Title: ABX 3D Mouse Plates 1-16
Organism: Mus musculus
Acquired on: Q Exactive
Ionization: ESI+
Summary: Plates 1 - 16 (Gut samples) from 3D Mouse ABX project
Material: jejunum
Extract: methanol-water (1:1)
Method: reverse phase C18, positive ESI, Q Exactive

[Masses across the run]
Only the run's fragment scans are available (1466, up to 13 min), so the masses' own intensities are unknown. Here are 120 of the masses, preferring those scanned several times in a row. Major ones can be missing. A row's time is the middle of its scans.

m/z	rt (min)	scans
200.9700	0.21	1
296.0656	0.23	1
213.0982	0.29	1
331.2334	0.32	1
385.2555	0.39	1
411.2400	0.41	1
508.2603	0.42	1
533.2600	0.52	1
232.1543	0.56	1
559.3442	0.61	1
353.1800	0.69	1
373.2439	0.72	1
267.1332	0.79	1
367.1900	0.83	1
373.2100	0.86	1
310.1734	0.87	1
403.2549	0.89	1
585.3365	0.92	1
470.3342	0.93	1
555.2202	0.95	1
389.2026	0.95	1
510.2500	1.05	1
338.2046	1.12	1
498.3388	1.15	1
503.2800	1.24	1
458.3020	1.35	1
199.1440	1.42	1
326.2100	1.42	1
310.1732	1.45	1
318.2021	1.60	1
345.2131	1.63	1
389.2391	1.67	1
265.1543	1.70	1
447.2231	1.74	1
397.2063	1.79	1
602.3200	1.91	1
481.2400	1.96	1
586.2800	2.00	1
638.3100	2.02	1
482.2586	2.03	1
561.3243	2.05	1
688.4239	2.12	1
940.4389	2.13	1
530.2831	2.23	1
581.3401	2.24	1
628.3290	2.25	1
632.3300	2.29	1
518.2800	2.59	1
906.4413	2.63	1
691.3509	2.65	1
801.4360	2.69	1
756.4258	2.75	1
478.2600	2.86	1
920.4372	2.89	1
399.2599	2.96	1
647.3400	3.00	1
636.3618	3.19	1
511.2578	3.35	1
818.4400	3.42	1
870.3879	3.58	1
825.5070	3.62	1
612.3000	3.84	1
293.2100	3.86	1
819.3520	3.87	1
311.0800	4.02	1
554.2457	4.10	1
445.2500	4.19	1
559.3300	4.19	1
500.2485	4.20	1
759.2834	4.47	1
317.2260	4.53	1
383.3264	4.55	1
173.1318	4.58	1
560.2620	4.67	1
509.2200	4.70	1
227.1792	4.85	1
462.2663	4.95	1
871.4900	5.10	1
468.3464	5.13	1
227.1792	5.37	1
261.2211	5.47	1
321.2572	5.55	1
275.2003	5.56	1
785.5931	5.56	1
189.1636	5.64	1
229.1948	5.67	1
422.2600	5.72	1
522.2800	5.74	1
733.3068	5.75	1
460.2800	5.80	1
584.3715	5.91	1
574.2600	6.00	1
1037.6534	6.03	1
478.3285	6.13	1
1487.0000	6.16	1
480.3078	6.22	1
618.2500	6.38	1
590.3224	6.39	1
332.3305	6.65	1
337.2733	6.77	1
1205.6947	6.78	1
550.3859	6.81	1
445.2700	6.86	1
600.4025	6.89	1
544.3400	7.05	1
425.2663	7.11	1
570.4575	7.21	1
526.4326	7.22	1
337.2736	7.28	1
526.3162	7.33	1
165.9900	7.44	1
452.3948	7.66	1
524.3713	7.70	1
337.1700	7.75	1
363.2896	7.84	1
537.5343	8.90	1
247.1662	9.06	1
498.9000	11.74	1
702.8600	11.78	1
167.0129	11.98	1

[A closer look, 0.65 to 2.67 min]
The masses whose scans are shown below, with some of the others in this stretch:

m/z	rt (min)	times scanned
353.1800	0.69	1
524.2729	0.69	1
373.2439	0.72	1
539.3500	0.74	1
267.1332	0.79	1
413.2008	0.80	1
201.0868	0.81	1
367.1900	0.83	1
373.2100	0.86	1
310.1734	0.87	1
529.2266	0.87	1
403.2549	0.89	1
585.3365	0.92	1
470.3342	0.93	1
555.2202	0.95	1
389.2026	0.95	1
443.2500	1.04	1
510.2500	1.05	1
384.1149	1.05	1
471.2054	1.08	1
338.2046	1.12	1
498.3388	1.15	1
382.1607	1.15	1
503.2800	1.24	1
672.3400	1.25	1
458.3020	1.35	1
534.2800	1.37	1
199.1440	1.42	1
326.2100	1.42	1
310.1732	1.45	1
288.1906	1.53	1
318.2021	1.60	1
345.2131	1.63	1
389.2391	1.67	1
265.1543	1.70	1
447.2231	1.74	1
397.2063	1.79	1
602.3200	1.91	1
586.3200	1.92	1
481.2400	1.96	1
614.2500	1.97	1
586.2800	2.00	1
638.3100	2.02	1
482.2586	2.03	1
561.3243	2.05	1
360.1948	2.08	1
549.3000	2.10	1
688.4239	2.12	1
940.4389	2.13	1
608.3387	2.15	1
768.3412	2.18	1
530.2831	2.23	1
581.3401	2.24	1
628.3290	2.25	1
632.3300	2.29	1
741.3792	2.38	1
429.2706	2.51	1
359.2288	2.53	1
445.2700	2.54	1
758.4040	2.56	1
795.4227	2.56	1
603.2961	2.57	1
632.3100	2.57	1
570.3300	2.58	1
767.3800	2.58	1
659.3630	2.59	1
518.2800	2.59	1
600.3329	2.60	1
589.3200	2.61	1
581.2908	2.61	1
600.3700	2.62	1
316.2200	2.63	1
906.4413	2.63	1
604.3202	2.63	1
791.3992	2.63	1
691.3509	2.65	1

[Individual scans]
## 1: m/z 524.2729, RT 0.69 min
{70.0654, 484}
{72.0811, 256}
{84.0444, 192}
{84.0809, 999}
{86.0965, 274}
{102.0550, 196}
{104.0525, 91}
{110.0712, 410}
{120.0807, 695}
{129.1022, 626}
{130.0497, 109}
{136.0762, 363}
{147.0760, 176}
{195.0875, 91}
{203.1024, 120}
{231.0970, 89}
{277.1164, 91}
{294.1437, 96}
By mass alone: 147.0760 C5H11N2O3+, 136.0762 C8H10NO+, 130.0497 C5H8NO3+, 120.0807 C8H10N+, 110.0712 C5H8N3+, 102.0550 C4H8NO2+, 86.0965 C5H12N+, 84.0809 C5H10N+, 84.0444 C4H6NO+, 72.0811 C4H10N+, 70.0654 C4H8N+.

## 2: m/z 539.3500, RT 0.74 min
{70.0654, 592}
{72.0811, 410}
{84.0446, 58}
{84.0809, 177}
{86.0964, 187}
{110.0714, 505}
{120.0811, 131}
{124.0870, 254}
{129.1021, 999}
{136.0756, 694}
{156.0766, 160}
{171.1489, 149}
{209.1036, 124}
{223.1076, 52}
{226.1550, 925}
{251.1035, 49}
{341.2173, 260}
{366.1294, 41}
By mass alone: 156.0766 C6H10N3O2+, 136.0756 C8H10NO+, 124.0870 C6H10N3+, 120.0811 C8H10N+, 110.0714 C5H8N3+, 86.0964 C5H12N+, 84.0809 C5H10N+, 84.0446 C4H6NO+, 72.0811 C4H10N+, 70.0654 C4H8N+.

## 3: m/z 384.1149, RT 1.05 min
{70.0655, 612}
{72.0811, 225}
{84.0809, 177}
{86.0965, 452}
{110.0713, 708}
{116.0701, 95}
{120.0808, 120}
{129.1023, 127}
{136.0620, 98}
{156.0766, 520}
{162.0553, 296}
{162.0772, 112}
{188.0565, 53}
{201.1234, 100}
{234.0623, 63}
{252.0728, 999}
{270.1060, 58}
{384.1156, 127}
[M+H]+ of C14H17N5O8, probably S-N6-succinyladenosine, O=C(O)CC(Nc1ncnc2c1ncn2C1OC(CO)C(O)C1O)C(=O)O. Class: Purine nucleosides.
Candidates for C14H17N5O8 [M+H]+, with the chance of each: S-N6-succinyladenosine, O=C(O)CC(Nc1ncnc2c1ncn2C1OC(CO)C(O)C1O)C(=O)O, p=87%; other, p=13%
Annotated peaks: 70.0655 = C4H8N+; 72.0811 = C4H10N+; 84.0809 = C5H10N+; 86.0965 = C5H12N+; 110.0713 = C5H8N3+; 116.0701 = C5H10NO2+; 120.0808 = C8H10N+; 136.0620 = C5H6N5+ protonated adenine; 156.0766 = C6H10N3O2+; 162.0553 = C9H8NO2+; 162.0772 = C7H8N5+; 188.0565 = C8H6N5O+; 234.0623 = C9H8N5O3+; 252.0728 = C9H10N5O4+ (*n1cnc2c(NC(CC(=O)O)C(=O)O)ncnc21); 384.1156 = C14H18N5O8+ precursor

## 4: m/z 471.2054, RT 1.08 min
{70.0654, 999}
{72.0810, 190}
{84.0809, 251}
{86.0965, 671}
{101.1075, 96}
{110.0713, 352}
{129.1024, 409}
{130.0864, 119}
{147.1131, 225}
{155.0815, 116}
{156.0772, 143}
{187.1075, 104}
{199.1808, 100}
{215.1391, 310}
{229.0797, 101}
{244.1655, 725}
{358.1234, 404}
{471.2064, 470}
Best ion formula, uncertain: C18H32N4NaO9+. This ion alone may not settle the call.
Annotated peaks: 70.0654 = C4H8N+; 72.0810 = C4H10N+; 84.0809 = C5H10N+; 86.0965 = C5H12N+; 101.1075 = C5H13N2+; 110.0713 = C5H8N3+; 130.0864 = C6H12NO2+; 147.1131 = C6H15N2O2+; 155.0815 = C7H11N2O2+; 156.0772 = C6H10N3O2+; 187.1075 = C8H15N2O3+; 199.1808 = C11H23N2O+; 215.1391 = C10H19N2O3+; 229.0797 = C7H14N2NaO5+; 244.1655 = C11H22N3O3+; 471.2064 = C18H32N4NaO9+ precursor

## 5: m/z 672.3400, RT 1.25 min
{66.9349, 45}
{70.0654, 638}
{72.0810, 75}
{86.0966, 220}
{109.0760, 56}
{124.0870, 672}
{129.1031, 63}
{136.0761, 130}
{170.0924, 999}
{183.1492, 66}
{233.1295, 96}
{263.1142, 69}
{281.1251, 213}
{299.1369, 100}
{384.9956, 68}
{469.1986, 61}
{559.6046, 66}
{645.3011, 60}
By mass alone: 170.0924 C7H12N3O2+, 136.0761 C8H10NO+, 124.0870 C6H10N3+, 109.0760 C6H9N2+, 86.0966 C5H12N+, 72.0810 C4H10N+, 70.0654 C4H8N+.

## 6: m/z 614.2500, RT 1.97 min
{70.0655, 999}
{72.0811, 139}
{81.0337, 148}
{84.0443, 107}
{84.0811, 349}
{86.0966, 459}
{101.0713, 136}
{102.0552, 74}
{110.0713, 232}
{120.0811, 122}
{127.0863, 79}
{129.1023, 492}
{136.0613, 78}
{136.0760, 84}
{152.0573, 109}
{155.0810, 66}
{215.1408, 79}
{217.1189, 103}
By mass alone: 136.0760 C8H10NO+, 120.0811 C8H10N+, 110.0713 C5H8N3+, 102.0552 C4H8NO2+, 101.0713 C4H9N2O+, 86.0966 C5H12N+, 84.0811 C5H10N+, 84.0443 C4H6NO+, 81.0337 C5H5O+, 72.0811 C4H10N+, 70.0655 C4H8N+.

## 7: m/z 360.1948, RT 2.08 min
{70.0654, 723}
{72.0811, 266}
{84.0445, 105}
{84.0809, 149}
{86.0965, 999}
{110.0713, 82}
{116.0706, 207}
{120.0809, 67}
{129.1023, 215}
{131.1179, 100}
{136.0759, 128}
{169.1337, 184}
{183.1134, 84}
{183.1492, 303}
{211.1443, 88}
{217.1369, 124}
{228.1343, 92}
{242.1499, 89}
Ion C16H30N3O4S+, likely [M+H]+ of C16H29N3O4S; structure open. A better scan would help confirm this.
Annotated peaks: 70.0654 = C4H8N+; 72.0811 = C4H10N+; 84.0445 = C4H6NO+; 84.0809 = C5H10N+; 86.0965 = C5H12N+; 110.0713 = C5H8N3+; 116.0706 = C5H10NO2+; 120.0809 = C8H10N+; 131.1179 = C6H15N2O+; 136.0759 = C8H10NO+; 169.1337 = C9H17N2O+; 183.1134 = C9H15N2O2+; 183.1492 = C10H19N2O+; 211.1443 = C11H19N2O2+; 217.1369 = C10H21N2OS+; 228.1343 = C10H18N3O3+; 242.1499 = C11H20N3O3+

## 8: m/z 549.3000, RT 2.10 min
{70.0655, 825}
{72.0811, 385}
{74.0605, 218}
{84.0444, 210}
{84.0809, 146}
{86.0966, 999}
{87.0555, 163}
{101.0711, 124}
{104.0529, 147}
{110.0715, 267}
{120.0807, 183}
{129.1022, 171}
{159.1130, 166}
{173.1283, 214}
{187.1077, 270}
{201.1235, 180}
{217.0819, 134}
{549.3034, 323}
Ion C24H42N6NaO7+, likely [M+Na]+ of C24H42N6O7; structure open. This ion alone may not settle the call.
Annotated peaks: 70.0655 = C4H8N+; 72.0811 = C4H10N+; 74.0605 = C3H8NO+; 84.0444 = C4H6NO+; 84.0809 = C5H10N+; 86.0966 = C5H12N+; 87.0555 = C3H7N2O+; 101.0711 = C4H9N2O+; 110.0715 = C5H8N3+; 120.0807 = C8H10N+; 159.1130 = C7H15N2O2+; 173.1283 = C8H17N2O2+; 187.1077 = C8H15N2O3+; 201.1235 = C9H17N2O3+; 549.3034 = C24H42N6NaO7+ precursor

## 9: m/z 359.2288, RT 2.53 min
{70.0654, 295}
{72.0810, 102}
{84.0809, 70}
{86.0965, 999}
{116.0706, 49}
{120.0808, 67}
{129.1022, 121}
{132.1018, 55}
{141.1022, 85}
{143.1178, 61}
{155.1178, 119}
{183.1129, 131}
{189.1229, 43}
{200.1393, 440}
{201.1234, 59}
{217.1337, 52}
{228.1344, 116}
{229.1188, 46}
Tentatively Asn-Leu-Ile, CCC(C)C(NC(=O)C(CC(C)C)NC(=O)C(N)CC(N)=O)C(=O)O or a related isomer (C16H30N4O5, [M+H]+). Class: Polypeptides.
Annotated peaks: 70.0654 = C4H8N+; 72.0810 = C4H10N+; 84.0809 = C5H10N+; 86.0965 = C5H12N+; 116.0706 = C5H10NO2+; 120.0808 = C8H10N+; 132.1018 = C6H14NO2+; 141.1022 = C7H13N2O+; 143.1178 = C7H15N2O+; 155.1178 = C8H15N2O+; 183.1129 = C9H15N2O2+; 189.1229 = C8H17N2O3+; 200.1393 = C9H18N3O2+; 201.1234 = C9H17N2O3+; 217.1337 = C13H17N2O+; 228.1344 = C10H18N3O3+; 229.1188 = C10H17N2O4+

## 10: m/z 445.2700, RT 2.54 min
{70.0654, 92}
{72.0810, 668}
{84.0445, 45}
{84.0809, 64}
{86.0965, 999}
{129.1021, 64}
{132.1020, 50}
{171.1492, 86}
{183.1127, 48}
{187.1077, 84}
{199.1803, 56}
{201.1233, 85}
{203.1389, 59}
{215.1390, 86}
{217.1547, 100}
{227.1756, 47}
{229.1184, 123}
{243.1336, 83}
By mass alone: 171.1492 C9H19N2O+, 132.1020 C6H14NO2+, 86.0965 C5H12N+, 84.0809 C5H10N+, 72.0810 C4H10N+, 70.0654 C4H8N+. Formula candidates: C25H37N2O5+, score 0.35.

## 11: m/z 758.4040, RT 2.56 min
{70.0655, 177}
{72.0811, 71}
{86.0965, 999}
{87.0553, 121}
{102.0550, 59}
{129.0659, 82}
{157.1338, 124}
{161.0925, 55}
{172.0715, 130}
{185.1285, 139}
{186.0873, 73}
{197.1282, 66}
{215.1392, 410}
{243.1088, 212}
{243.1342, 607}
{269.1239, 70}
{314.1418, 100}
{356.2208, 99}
Ion C32H56N9O12+, likely [M+H]+ of C32H55N9O12; structure open.
Annotated peaks: 70.0655 = C4H8N+; 72.0811 = C4H10N+; 86.0965 = C5H12N+; 87.0553 = C3H7N2O+; 102.0550 = C4H8NO2+; 129.0659 = C5H9N2O2+; 157.1338 = C8H17N2O+; 161.0925 = C6H13N2O3+; 172.0715 = C6H10N3O3+; 185.1285 = C9H17N2O2+; 186.0873 = C7H12N3O3+; 197.1282 = C10H17N2O2+; 215.1392 = C10H19N2O3+; 243.1088 = C9H15N4O4+; 243.1342 = C11H19N2O4+; 314.1418 = C7H20N7O7+

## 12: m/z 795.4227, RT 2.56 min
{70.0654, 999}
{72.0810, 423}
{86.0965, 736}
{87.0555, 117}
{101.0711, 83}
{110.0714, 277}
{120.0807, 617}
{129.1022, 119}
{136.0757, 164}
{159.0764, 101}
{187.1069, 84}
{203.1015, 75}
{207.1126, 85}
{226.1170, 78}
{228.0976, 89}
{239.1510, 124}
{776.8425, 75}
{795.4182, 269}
Best ion formula, uncertain: C36H59N8O12+. The call may need more than this one scan.
Annotated peaks: 70.0654 = C4H8N+; 72.0810 = C4H10N+; 86.0965 = C5H12N+; 87.0555 = C3H7N2O+; 101.0711 = C4H9N2O+; 110.0714 = C5H8N3+; 120.0807 = C8H10N+; 136.0757 = C8H10NO+; 159.0764 = C6H11N2O3+; 187.1069 = C8H15N2O3+; 207.1126 = C11H15N2O2+; 228.0976 = C9H14N3O4+; 239.1510 = C11H19N4O2+; 795.4182 = C36H59N8O12+ precursor

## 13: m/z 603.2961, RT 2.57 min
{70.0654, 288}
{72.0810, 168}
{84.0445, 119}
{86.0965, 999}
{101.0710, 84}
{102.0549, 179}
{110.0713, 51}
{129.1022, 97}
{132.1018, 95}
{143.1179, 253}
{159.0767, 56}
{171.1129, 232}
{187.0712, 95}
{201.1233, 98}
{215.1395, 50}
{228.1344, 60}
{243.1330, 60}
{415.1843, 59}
Best ion formula, uncertain: C25H43N6O11+.
Annotated peaks: 70.0654 = C4H8N+; 72.0810 = C4H10N+; 84.0445 = C4H6NO+; 86.0965 = C5H12N+; 101.0710 = C4H9N2O+; 102.0549 = C4H8NO2+; 110.0713 = C5H8N3+; 132.1018 = C6H14NO2+; 143.1179 = C7H15N2O+; 159.0767 = C6H11N2O3+; 171.1129 = C8H15N2O2+; 187.0712 = C7H11N2O4+; 201.1233 = C9H17N2O3+; 215.1395 = C10H19N2O3+; 228.1344 = C10H18N3O3+

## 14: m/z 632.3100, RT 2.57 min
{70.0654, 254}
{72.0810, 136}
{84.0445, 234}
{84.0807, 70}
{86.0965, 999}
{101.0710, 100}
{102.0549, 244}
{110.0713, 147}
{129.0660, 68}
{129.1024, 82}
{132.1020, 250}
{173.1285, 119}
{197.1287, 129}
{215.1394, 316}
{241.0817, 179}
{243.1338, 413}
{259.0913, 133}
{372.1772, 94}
Ion C27H46N5O12+, likely [M+H]+ of C27H45N5O12; structure open.
Annotated peaks: 70.0654 = C4H8N+; 72.0810 = C4H10N+; 84.0445 = C4H6NO+; 84.0807 = C5H10N+; 86.0965 = C5H12N+; 101.0710 = C4H9N2O+; 102.0549 = C4H8NO2+; 110.0713 = C5H8N3+; 129.0660 = C5H9N2O2+; 132.1020 = C6H14NO2+; 173.1285 = C8H17N2O2+; 197.1287 = C10H17N2O2+; 215.1394 = C10H19N2O3+; 241.0817 = C10H13N2O5+; 243.1338 = C11H19N2O4+; 259.0913 = C8H13N5O5+•; 372.1772 = C16H26N3O7+

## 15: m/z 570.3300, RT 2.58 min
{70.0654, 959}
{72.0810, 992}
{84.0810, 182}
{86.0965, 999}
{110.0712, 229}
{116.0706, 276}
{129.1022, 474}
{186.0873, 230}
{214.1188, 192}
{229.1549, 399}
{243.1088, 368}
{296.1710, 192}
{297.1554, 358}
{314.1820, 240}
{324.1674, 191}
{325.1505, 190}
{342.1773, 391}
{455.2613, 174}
By mass alone: 116.0706 C5H10NO2+, 110.0712 C5H8N3+, 86.0965 C5H12N+, 84.0810 C5H10N+, 72.0810 C4H10N+, 70.0654 C4H8N+.

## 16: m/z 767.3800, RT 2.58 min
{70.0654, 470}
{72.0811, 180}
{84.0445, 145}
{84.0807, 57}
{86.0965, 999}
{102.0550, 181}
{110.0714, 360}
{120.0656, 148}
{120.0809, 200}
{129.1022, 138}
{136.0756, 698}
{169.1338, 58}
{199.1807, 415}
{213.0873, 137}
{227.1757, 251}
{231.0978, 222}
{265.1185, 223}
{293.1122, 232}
By mass alone: 169.1338 C9H17N2O+, 136.0756 C8H10NO+, 120.0809 C8H10N+, 120.0656 C4H10NO3+, 110.0714 C5H8N3+, 102.0550 C4H8NO2+, 86.0965 C5H12N+, 84.0807 C5H10N+, 84.0445 C4H6NO+, 72.0811 C4H10N+, 70.0654 C4H8N+.

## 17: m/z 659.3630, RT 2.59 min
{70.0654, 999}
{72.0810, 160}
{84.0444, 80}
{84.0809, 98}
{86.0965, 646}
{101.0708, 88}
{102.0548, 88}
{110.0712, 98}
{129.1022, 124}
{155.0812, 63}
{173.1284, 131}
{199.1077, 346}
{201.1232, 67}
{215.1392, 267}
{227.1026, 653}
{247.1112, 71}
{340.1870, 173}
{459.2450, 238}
Best ion formula, uncertain: C29H51N6O11+.
Annotated peaks: 70.0654 = C4H8N+; 72.0810 = C4H10N+; 84.0444 = C4H6NO+; 84.0809 = C5H10N+; 86.0965 = C5H12N+; 101.0708 = C4H9N2O+; 102.0548 = C4H8NO2+; 110.0712 = C5H8N3+; 155.0812 = C7H11N2O2+; 173.1284 = C8H17N2O2+; 199.1077 = C9H15N2O3+; 201.1232 = C9H17N2O3+; 215.1392 = C10H19N2O3+; 227.1026 = C10H15N2O4+; 247.1112 = C18H15O+; 340.1870 = C16H26N3O5+; 459.2450 = C20H35N4O8+

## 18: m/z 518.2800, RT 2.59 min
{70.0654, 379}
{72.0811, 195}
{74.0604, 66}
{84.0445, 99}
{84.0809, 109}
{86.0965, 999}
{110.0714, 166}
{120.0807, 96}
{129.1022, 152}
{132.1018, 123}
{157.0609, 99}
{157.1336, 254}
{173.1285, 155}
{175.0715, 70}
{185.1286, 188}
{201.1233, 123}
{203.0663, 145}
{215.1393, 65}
Ion C22H40N5O9+, likely [M+H]+ of C22H39N5O9; structure open.
Annotated peaks: 70.0654 = C4H8N+; 72.0811 = C4H10N+; 74.0604 = C3H8NO+; 84.0445 = C4H6NO+; 84.0809 = C5H10N+; 86.0965 = C5H12N+; 110.0714 = C5H8N3+; 120.0807 = C8H10N+; 132.1018 = C6H14NO2+; 157.0609 = C6H9N2O3+; 157.1336 = C8H17N2O+; 173.1285 = C8H17N2O2+; 175.0715 = C6H11N2O4+; 185.1286 = C9H17N2O2+; 201.1233 = C9H17N2O3+; 203.0663 = C7H11N2O5+; 215.1393 = C10H19N2O3+

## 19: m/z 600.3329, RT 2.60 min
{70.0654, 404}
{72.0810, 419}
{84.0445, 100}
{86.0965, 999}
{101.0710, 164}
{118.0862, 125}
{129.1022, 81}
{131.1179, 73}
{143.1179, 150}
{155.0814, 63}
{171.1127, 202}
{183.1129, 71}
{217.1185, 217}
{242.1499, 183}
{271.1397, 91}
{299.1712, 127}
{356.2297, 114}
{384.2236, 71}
By mass alone: 155.0814 C7H11N2O2+, 143.1179 C7H15N2O+, 131.1179 C6H15N2O+, 118.0862 C5H12NO2+, 101.0710 C4H9N2O+, 86.0965 C5H12N+, 84.0445 C4H6NO+, 72.0810 C4H10N+, 70.0654 C4H8N+.

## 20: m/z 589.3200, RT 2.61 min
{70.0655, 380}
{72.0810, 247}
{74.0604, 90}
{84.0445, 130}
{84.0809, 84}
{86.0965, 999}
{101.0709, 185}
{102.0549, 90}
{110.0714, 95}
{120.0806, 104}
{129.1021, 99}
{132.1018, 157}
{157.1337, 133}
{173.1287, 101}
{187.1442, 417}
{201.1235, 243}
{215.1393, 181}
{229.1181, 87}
By mass alone: 173.1287 C8H17N2O2+, 157.1337 C8H17N2O+, 132.1018 C6H14NO2+, 120.0806 C8H10N+, 110.0714 C5H8N3+, 102.0549 C4H8NO2+, 101.0709 C4H9N2O+, 86.0965 C5H12N+, 84.0809 C5H10N+, 84.0445 C4H6NO+, 74.0604 C3H8NO+, 72.0810 C4H10N+, 70.0655 C4H8N+.

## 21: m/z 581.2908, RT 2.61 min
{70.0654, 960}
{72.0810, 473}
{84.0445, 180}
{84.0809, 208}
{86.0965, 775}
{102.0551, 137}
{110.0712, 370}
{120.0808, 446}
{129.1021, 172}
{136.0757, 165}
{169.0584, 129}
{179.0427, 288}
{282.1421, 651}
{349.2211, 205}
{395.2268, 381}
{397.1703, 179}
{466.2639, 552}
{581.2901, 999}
Best ion formula, uncertain: C24H42N6NaO9+.
Annotated peaks: 70.0654 = C4H8N+; 72.0810 = C4H10N+; 84.0445 = C4H6NO+; 84.0809 = C5H10N+; 86.0965 = C5H12N+; 102.0551 = C4H8NO2+; 110.0712 = C5H8N3+; 120.0808 = C8H10N+; 136.0757 = C8H10NO+; 169.0584 = C5H10N2NaO3+; 179.0427 = C6H8N2NaO3+; 466.2639 = C20H37N5NaO6+; 581.2901 = C24H42N6NaO9+ precursor

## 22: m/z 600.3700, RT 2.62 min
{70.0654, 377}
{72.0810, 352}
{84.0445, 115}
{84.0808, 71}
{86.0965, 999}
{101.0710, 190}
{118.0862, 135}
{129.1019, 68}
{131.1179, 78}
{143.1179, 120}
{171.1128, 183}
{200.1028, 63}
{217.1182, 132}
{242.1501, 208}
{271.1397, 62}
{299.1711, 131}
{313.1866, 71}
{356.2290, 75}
Ion C27H50N7O8+, likely [M+H]+ of C27H49N7O8; structure open.
Annotated peaks: 70.0654 = C4H8N+; 72.0810 = C4H10N+; 84.0445 = C4H6NO+; 84.0808 = C5H10N+; 86.0965 = C5H12N+; 101.0710 = C4H9N2O+; 118.0862 = C5H12NO2+; 131.1179 = C6H15N2O+; 143.1179 = C7H15N2O+; 171.1128 = C8H15N2O2+; 200.1028 = C8H14N3O3+; 217.1182 = C9H17N2O4+; 242.1501 = C11H20N3O3+

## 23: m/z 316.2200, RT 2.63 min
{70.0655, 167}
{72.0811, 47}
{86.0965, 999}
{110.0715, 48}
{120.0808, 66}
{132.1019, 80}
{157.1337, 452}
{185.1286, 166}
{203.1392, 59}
By mass alone: 132.1019 C6H14NO2+, 86.0965 C5H12N+, 70.0655 C4H8N+.

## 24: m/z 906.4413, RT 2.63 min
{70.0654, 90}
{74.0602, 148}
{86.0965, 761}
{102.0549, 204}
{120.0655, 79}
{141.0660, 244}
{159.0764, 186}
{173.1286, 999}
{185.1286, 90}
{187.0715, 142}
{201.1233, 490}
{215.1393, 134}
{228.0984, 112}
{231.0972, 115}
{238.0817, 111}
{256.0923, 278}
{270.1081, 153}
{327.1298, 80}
Best ion formula, uncertain: C37H64N9O17+.
Annotated peaks: 70.0654 = C4H8N+; 74.0602 = C3H8NO+; 86.0965 = C5H12N+; 102.0549 = C4H8NO2+; 120.0655 = C4H10NO3+; 141.0660 = C6H9N2O2+; 159.0764 = C6H11N2O3+; 173.1286 = C8H17N2O2+; 185.1286 = C9H17N2O2+; 187.0715 = C7H11N2O4+; 201.1233 = C9H17N2O3+; 215.1393 = C10H19N2O3+; 231.0972 = C9H15N2O5+; 238.0817 = C10H12N3O4+; 256.0923 = C10H14N3O5+; 270.1081 = C11H16N3O5+

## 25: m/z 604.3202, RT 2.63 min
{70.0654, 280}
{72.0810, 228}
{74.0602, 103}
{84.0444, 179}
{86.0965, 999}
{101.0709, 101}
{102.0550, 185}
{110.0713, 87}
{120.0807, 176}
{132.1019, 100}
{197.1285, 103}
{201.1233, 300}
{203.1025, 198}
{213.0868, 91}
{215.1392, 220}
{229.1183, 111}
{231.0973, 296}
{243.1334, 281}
Ion C26H46N5O11+, likely [M+H]+ of C26H45N5O11; structure open.
Annotated peaks: 70.0654 = C4H8N+; 72.0810 = C4H10N+; 74.0602 = C3H8NO+; 84.0444 = C4H6NO+; 86.0965 = C5H12N+; 101.0709 = C4H9N2O+; 102.0550 = C4H8NO2+; 110.0713 = C5H8N3+; 120.0807 = C8H10N+; 132.1019 = C6H14NO2+; 197.1285 = C10H17N2O2+; 201.1233 = C9H17N2O3+; 203.1025 = C8H15N2O4+; 213.0868 = C9H13N2O4+; 215.1392 = C10H19N2O3+; 229.1183 = C10H17N2O4+; 231.0973 = C9H15N2O5+; 243.1334 = C11H19N2O4+

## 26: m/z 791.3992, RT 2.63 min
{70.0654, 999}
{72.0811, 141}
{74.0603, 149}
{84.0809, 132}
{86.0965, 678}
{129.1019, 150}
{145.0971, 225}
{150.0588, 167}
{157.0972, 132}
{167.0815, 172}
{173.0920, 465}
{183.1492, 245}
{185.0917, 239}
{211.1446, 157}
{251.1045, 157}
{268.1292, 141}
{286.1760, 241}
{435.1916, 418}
Ion C33H59N8O12S+, likely [M+H]+ of C33H58N8O12S; structure open.
Annotated peaks: 70.0654 = C4H8N+; 72.0811 = C4H10N+; 74.0603 = C3H8NO+; 84.0809 = C5H10N+; 86.0965 = C5H12N+; 145.0971 = C6H13N2O2+; 150.0588 = C5H12NO2S+; 157.0972 = C7H13N2O2+; 173.0920 = C7H13N2O3+; 183.1492 = C10H19N2O+; 185.0917 = C8H13N2O3+; 268.1292 = C12H18N3O4+; 286.1760 = C13H24N3O4+

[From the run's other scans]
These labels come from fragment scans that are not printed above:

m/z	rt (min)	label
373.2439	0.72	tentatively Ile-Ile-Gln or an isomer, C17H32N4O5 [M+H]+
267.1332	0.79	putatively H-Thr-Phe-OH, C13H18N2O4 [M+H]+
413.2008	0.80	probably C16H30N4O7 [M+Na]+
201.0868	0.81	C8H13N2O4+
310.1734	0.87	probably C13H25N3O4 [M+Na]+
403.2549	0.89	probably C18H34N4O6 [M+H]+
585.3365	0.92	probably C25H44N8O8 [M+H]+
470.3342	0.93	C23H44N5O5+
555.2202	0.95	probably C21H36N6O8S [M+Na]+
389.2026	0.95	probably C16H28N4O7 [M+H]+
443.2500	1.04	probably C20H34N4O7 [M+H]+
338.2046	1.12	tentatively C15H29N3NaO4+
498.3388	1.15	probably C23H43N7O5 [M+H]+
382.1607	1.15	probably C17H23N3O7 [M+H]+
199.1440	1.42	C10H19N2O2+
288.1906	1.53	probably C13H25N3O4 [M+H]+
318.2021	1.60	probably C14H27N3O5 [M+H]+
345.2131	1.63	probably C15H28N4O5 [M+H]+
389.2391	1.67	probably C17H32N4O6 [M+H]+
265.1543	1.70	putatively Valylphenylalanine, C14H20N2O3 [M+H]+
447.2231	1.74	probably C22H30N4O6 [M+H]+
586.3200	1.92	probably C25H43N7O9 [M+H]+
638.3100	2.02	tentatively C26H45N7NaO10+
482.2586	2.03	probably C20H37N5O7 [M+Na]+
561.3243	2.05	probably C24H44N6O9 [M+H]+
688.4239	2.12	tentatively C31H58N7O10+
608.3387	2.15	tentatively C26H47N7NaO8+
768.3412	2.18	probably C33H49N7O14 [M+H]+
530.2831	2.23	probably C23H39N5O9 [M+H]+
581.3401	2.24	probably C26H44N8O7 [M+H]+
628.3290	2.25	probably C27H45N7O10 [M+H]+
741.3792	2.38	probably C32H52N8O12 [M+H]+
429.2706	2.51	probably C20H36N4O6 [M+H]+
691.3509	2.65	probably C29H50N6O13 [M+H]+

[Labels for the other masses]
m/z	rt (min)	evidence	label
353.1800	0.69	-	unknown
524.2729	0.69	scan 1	unknown
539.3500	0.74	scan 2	unknown
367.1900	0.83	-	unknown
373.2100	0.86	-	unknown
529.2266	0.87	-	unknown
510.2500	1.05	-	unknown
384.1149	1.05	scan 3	likely S-N6-succinyladenosine, C14H17N5O8 [M+H]+
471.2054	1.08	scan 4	tentatively C18H32N4NaO9+
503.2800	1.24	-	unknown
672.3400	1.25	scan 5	unknown
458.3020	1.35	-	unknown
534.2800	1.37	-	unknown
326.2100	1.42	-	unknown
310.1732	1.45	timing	probably [M+Na]+ of the molecule that gives 288.1906 (C13H25N3O4)
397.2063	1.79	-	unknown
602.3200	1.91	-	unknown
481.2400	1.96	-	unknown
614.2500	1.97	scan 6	unknown
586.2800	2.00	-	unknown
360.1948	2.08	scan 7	probably C16H29N3O4S [M+H]+
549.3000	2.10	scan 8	probably C24H42N6O7 [M+Na]+
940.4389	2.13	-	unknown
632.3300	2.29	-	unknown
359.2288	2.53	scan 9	tentatively Asn-Leu-Ile or an isomer, C16H30N4O5 [M+H]+
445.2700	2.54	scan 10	unknown
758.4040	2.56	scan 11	probably C32H55N9O12 [M+H]+
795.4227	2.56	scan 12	tentatively C36H59N8O12+
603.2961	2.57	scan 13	tentatively C25H43N6O11+
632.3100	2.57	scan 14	probably C27H45N5O12 [M+H]+
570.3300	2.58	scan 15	unknown
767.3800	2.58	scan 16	unknown
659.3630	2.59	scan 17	tentatively C29H51N6O11+
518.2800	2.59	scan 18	probably C22H39N5O9 [M+H]+
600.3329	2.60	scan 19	unknown
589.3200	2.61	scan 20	unknown
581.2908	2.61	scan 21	tentatively C24H42N6NaO9+
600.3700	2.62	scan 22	probably C27H49N7O8 [M+H]+
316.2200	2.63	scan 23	unknown
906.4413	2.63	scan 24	tentatively C37H64N9O17+
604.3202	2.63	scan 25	probably C26H45N5O11 [M+H]+
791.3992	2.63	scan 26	probably C33H58N8O12S [M+H]+

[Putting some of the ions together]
- At 1.53 min, 2 masses probably come from one molecule, C13H25N3O4: 288.1906 [M+H]+ and 310.1732 [M+Na]+.